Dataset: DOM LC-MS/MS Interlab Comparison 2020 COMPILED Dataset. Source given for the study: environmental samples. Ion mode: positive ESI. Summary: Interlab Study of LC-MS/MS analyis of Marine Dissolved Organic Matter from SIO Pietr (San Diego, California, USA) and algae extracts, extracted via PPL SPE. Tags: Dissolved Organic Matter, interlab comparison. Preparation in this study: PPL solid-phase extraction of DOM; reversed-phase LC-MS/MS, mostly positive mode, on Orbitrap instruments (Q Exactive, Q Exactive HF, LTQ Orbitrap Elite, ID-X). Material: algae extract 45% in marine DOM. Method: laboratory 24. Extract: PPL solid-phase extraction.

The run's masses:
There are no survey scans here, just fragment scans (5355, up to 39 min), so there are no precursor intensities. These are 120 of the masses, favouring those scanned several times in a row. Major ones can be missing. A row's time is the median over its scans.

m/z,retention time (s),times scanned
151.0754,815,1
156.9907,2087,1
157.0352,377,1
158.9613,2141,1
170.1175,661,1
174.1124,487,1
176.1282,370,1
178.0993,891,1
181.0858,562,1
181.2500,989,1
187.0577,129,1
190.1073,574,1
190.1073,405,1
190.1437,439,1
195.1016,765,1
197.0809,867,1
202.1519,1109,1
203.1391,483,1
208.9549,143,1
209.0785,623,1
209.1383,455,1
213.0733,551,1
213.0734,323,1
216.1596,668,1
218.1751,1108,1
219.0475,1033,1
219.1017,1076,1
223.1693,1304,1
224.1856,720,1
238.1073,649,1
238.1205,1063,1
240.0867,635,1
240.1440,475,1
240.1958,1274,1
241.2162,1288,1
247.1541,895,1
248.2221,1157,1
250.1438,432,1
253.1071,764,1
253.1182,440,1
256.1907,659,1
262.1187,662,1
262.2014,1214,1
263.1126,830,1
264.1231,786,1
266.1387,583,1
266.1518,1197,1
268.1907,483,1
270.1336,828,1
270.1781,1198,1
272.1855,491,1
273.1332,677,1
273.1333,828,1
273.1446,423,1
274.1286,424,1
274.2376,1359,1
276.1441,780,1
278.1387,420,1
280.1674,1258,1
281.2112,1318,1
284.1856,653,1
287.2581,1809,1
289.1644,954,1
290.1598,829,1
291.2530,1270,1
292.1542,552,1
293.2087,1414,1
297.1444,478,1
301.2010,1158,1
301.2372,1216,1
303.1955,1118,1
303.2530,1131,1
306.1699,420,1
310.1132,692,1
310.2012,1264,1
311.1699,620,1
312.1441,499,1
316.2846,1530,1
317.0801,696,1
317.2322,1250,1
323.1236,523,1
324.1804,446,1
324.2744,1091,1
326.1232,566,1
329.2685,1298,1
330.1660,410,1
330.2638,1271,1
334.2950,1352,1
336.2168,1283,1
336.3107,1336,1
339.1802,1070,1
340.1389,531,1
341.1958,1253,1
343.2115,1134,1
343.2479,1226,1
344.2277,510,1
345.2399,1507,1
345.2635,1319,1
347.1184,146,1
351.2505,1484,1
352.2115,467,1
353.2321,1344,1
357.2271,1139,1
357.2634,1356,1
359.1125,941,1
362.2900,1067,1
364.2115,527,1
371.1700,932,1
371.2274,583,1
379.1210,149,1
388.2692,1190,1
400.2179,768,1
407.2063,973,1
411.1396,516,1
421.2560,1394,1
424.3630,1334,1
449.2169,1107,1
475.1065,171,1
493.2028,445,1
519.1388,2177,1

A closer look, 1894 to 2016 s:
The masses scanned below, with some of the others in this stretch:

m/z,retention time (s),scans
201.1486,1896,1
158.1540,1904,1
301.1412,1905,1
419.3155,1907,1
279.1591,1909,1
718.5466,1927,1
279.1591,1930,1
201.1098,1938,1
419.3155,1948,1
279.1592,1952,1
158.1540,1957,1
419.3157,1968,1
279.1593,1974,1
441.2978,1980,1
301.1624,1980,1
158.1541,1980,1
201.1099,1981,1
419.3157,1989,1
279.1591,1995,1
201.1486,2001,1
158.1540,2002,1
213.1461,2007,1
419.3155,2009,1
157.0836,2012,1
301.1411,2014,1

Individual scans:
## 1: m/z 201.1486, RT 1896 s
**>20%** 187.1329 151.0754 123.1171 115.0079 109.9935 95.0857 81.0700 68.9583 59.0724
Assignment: Ion C11H21O3+, likely [M+H]+ of C11H20O3; structure open.
Annotated peaks:
81.0700 C6H9+
95.0857 C7H11+
123.1171 C9H15+ (loss of C2H6O3)
187.1329 C10H19O3+ (loss of CH2)

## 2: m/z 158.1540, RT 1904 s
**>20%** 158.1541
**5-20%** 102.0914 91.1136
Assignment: Ion C9H20NO+, likely [M+H]+ of C9H19NO; structure open. This scan alone may not settle the call.
Annotated peaks:
102.0914 C5H12NO+ (loss of C4H8)
158.1541 precursor

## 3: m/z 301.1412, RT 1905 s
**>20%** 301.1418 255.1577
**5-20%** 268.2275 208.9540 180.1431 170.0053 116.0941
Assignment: Ion formula probably C16H22NaO4+. This scan alone may not settle the call.

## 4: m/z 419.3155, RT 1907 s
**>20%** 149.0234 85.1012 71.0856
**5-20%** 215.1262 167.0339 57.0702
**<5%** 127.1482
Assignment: Formula candidates: C26H43O4+, score 0.87. Under C26H43O4+: fragment formulas: 167.0339 C8H7O4+, 149.0234 C8H5O3+, 127.1482 C9H19+, 85.1012 C6H13+, 71.0856 C5H11+, 57.0702 C4H9+. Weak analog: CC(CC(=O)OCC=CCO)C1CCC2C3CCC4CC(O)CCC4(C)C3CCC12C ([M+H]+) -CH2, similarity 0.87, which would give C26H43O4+.

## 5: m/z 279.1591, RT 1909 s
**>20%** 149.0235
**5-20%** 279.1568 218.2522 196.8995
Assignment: Ion C16H23O4+, likely [M+H]+ of C16H22O4; structure open. Likely class: Benzene and substituted derivatives.
Annotated peaks:
149.0235 C8H5O3+
279.1568 precursor
Ranked candidates for C16H22O4 [M+H]+:
Dibutyl phthalate, CCCCOC(=O)c1ccccc1C(=O)OCCCC 0.26
Octyl hydrogen phthalate, CCCCCCCCOC(=O)c1ccccc1C(=O)O 0.06
Diisobutyl phthalate, CC(C)COC(=O)c1ccccc1C(=O)OCC(C)C 0.05
none of these 0.63

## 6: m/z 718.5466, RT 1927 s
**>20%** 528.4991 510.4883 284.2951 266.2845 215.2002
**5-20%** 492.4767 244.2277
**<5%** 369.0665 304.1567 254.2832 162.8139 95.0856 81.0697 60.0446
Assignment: Ion C39H76NO10+, likely [M+H]+ of C39H75NO10; structure open. Likely class: Sphingolipids.
Annotated peaks:
215.2002 C13H27O2+
244.2277 C14H30NO2+
266.2845 C18H36N+
284.2951 C18H38NO+
492.4767 C32H62NO2+
510.4883 C32H64NO3+
528.4991 C32H66NO4+
Ranked candidates for C39H75NO10 [M+H]+:
CCCCCCCCCCCCCCCC(O)C(COC1OC(C(=O)OC)C(O)C(O)C1O)NC(=O)C(O)CCCCCCCCCCCC 0.16
none of these 0.84

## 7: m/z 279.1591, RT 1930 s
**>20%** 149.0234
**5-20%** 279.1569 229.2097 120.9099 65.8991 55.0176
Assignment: Ion C16H23O4+, likely [M+H]+ of C16H22O4; structure open. Likely class: Benzene and substituted derivatives.
Annotated peaks:
55.0176 C3H3O+
149.0234 C8H5O3+
279.1569 precursor
Ranked candidates for C16H22O4 [M+H]+:
Dibutyl phthalate, CCCCOC(=O)c1ccccc1C(=O)OCCCC 0.26
Octyl hydrogen phthalate, CCCCCCCCOC(=O)c1ccccc1C(=O)O 0.06
Diisobutyl phthalate, CC(C)COC(=O)c1ccccc1C(=O)OCC(C)C 0.05
none of these 0.63

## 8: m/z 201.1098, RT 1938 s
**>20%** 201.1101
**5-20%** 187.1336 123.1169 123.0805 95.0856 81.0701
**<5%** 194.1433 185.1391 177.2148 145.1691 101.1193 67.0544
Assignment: Ion formula probably C8H18NaO4+.

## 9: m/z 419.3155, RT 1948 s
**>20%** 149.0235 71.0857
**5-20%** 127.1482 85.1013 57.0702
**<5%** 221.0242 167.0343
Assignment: Formula candidates: C26H43O4+, score 0.83. Top candidate: [M+H]+ of C26H42O4. Under C26H43O4+: peaks explained: 167.0343 C8H7O4+, 149.0235 C8H5O3+, 127.1482 C9H19+, 85.1013 C6H13+, 71.0857 C5H11+, 57.0702 C4H9+. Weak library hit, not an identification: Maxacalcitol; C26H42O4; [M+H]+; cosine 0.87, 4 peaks. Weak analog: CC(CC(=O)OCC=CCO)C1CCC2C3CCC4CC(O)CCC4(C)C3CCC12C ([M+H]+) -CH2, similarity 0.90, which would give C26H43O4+.

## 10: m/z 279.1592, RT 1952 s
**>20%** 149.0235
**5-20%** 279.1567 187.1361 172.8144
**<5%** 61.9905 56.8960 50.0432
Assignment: Ion C16H23O4+, likely [M+H]+ of C16H22O4; structure open.
Annotated peaks:
149.0235 C8H5O3+
279.1567 precursor
Ranked candidates for C16H22O4 [M+H]+:
Dibutyl phthalate, CCCCOC(=O)c1ccccc1C(=O)OCCCC 0.14
Octyl hydrogen phthalate, CCCCCCCCOC(=O)c1ccccc1C(=O)O 0.05
Diisobutyl phthalate, CC(C)COC(=O)c1ccccc1C(=O)OCC(C)C 0.05
none of these 0.76

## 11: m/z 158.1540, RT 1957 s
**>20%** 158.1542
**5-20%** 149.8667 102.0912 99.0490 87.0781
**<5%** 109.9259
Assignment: Ion C9H20NO+, likely [M+H]+ of C9H19NO; structure open.

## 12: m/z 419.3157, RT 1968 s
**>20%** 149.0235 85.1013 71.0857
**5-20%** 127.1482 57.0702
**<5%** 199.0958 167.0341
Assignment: Formula candidates: C26H43O4+, score 0.82. Top candidate: [M+H]+ of C26H42O4. Under C26H43O4+: assigned ions: 149.0235 C8H5O3+, 127.1482 C9H19+, 85.1013 C6H13+, 71.0857 C5H11+, 57.0702 C4H9+. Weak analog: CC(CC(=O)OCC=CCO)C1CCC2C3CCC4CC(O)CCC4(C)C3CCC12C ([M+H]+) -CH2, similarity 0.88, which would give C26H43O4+.

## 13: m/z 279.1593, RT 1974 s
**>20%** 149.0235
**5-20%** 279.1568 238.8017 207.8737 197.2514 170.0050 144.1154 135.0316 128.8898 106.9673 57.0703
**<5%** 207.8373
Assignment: Ion C16H23O4+, likely [M+H]+ of C16H22O4; structure open.
Annotated peaks:
57.0703 C4H9+
149.0235 C8H5O3+
279.1568 precursor

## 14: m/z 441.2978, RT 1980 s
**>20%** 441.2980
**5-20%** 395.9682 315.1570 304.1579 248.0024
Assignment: Ion formula C26H42NaO4+; adduct and structure open. This ion alone may not settle the call.

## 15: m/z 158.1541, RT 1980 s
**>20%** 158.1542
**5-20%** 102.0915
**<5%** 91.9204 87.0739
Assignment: Ion C9H20NO+, likely [M+H]+ of C9H19NO; structure open.
Annotated peaks:
102.0915 C5H12NO+ (loss of C4H8)
158.1542 precursor

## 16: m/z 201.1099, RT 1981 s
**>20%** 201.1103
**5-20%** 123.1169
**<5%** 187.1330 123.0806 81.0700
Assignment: Ion formula probably C8H18NaO4+. This spectrum alone may not be enough to confirm it.

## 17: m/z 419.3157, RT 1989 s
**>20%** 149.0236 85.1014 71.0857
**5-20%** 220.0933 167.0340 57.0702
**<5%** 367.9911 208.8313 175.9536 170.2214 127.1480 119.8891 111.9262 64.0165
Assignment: Formula candidates: C26H43O4+, score 0.88. Top candidate: [M+H]+ of C26H42O4. Under C26H43O4+: peaks explained: 167.0340 C8H7O4+, 149.0236 C8H5O3+, 85.1014 C6H13+, 71.0857 C5H11+, 57.0702 C4H9+. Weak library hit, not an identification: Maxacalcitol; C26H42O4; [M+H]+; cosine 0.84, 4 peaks.

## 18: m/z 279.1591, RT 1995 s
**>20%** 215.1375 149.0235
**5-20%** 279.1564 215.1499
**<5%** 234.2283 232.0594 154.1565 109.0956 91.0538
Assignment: Ion C16H23O4+, likely [M+H]+ of C16H22O4; structure open. Likely class: Benzene and substituted derivatives.
Annotated peaks:
91.0538 C7H7+
149.0235 C8H5O3+
279.1564 precursor
Ranked candidates for C16H22O4 [M+H]+:
Dibutyl phthalate, CCCCOC(=O)c1ccccc1C(=O)OCCCC 0.29
Octyl hydrogen phthalate, CCCCCCCCOC(=O)c1ccccc1C(=O)O 0.05
Diisobutyl phthalate, CC(C)COC(=O)c1ccccc1C(=O)OCC(C)C 0.05
none of these 0.61

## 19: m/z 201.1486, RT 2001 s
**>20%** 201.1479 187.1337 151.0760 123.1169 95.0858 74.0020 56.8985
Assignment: Ion formula probably C11H21O3+.
Annotated peaks:
95.0858 C7H11+
123.1169 C9H15+ (loss of C2H6O3)
187.1337 C10H19O3+ (loss of CH2)
201.1479 precursor

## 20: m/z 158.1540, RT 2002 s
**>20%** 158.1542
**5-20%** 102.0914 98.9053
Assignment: Ion C9H20NO+, likely [M+H]+ of C9H19NO; structure open. This scan alone may not settle the call.
Annotated peaks:
102.0914 C5H12NO+ (loss of C4H8)
158.1542 precursor
Ranked candidates for C9H19NO [M+H]+:
N-tert-butyl-2,2-dimethylpropanamide, CC(C)(C)NC(=O)C(C)(C)C 0.08
3-(tert-butylamino)pentan-2-one, CCC(NC(C)(C)C)C(C)=O 0.03
none of these 0.89

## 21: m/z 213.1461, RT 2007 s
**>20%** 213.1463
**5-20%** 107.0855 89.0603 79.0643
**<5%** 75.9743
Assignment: Ion C10H22NaO3+, likely [M+Na]+ of C10H22O3; structure open. This ion alone may not settle the call.
Annotated peaks:
89.0603 C4H9O2+
107.0855 C8H11+
213.1463 precursor

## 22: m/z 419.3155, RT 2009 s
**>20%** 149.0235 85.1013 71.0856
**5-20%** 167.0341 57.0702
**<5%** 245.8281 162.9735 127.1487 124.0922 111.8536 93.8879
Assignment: Formula candidates: C26H43O4+, score 0.86. Top candidate: [M+H]+ of C26H42O4. Under C26H43O4+: fragment formulas: 167.0341 C8H7O4+, 149.0235 C8H5O3+, 85.1013 C6H13+, 71.0856 C5H11+, 57.0702 C4H9+. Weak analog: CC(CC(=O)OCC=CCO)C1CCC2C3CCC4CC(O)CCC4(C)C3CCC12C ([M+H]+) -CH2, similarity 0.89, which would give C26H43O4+.

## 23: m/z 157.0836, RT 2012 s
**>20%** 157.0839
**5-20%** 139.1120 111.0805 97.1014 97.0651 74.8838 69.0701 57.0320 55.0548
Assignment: Ion formula probably C6H14NaO3+. This spectrum alone may not be enough to confirm it.

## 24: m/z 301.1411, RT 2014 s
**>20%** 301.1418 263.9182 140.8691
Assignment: Ion formula C16H22NaO4+; adduct and structure open. This ion alone may not settle the call.

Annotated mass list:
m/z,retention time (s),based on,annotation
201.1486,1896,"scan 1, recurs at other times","probably C11H20O3 [M+H]+ (perhaps background, or a peak's tail)"
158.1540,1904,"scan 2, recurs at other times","probably C9H19NO [M+H]+ (perhaps background, or a peak's tail)"
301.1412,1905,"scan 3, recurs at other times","tentatively C16H22NaO4+ (perhaps background, or a peak's tail)"
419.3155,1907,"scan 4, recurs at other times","unknown (perhaps background, or a peak's tail)"
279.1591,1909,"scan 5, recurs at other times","probably C16H22O4 [M+H]+ (perhaps background, or a peak's tail)"
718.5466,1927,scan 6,probably C39H75NO10 [M+H]+
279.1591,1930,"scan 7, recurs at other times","probably C16H22O4 [M+H]+ (perhaps background, or a peak's tail)"
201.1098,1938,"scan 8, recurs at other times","tentatively C8H18NaO4+ (perhaps background, or a peak's tail)"
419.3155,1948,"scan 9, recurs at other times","unknown (perhaps background, or a peak's tail)"
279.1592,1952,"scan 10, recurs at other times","probably C16H22O4 [M+H]+ (perhaps background, or a peak's tail)"
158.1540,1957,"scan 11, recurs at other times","probably C9H19NO [M+H]+ (perhaps background, or a peak's tail)"
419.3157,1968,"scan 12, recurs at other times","unknown (perhaps background, or a peak's tail)"
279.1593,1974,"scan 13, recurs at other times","probably C16H22O4 [M+H]+ (perhaps background, or a peak's tail)"
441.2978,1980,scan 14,probably C26H42NaO4+
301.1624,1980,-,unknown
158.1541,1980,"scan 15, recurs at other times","probably C9H19NO [M+H]+ (perhaps background, or a peak's tail)"
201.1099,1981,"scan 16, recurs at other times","tentatively C8H18NaO4+ (perhaps background, or a peak's tail)"
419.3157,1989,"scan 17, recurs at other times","unknown (perhaps background, or a peak's tail)"
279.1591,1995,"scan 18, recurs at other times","probably C16H22O4 [M+H]+ (perhaps background, or a peak's tail)"
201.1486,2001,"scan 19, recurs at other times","tentatively C11H21O3+ (perhaps background, or a peak's tail)"
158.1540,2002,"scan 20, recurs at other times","probably C9H19NO [M+H]+ (perhaps background, or a peak's tail)"
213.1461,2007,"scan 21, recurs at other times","probably C10H22O3 [M+Na]+ (perhaps background, or a peak's tail)"
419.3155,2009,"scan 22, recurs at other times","unknown (perhaps background, or a peak's tail)"
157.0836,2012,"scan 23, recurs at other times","tentatively C6H14NaO3+ (perhaps background, or a peak's tail)"
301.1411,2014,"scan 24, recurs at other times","probably C16H22NaO4+ (perhaps background, or a peak's tail)"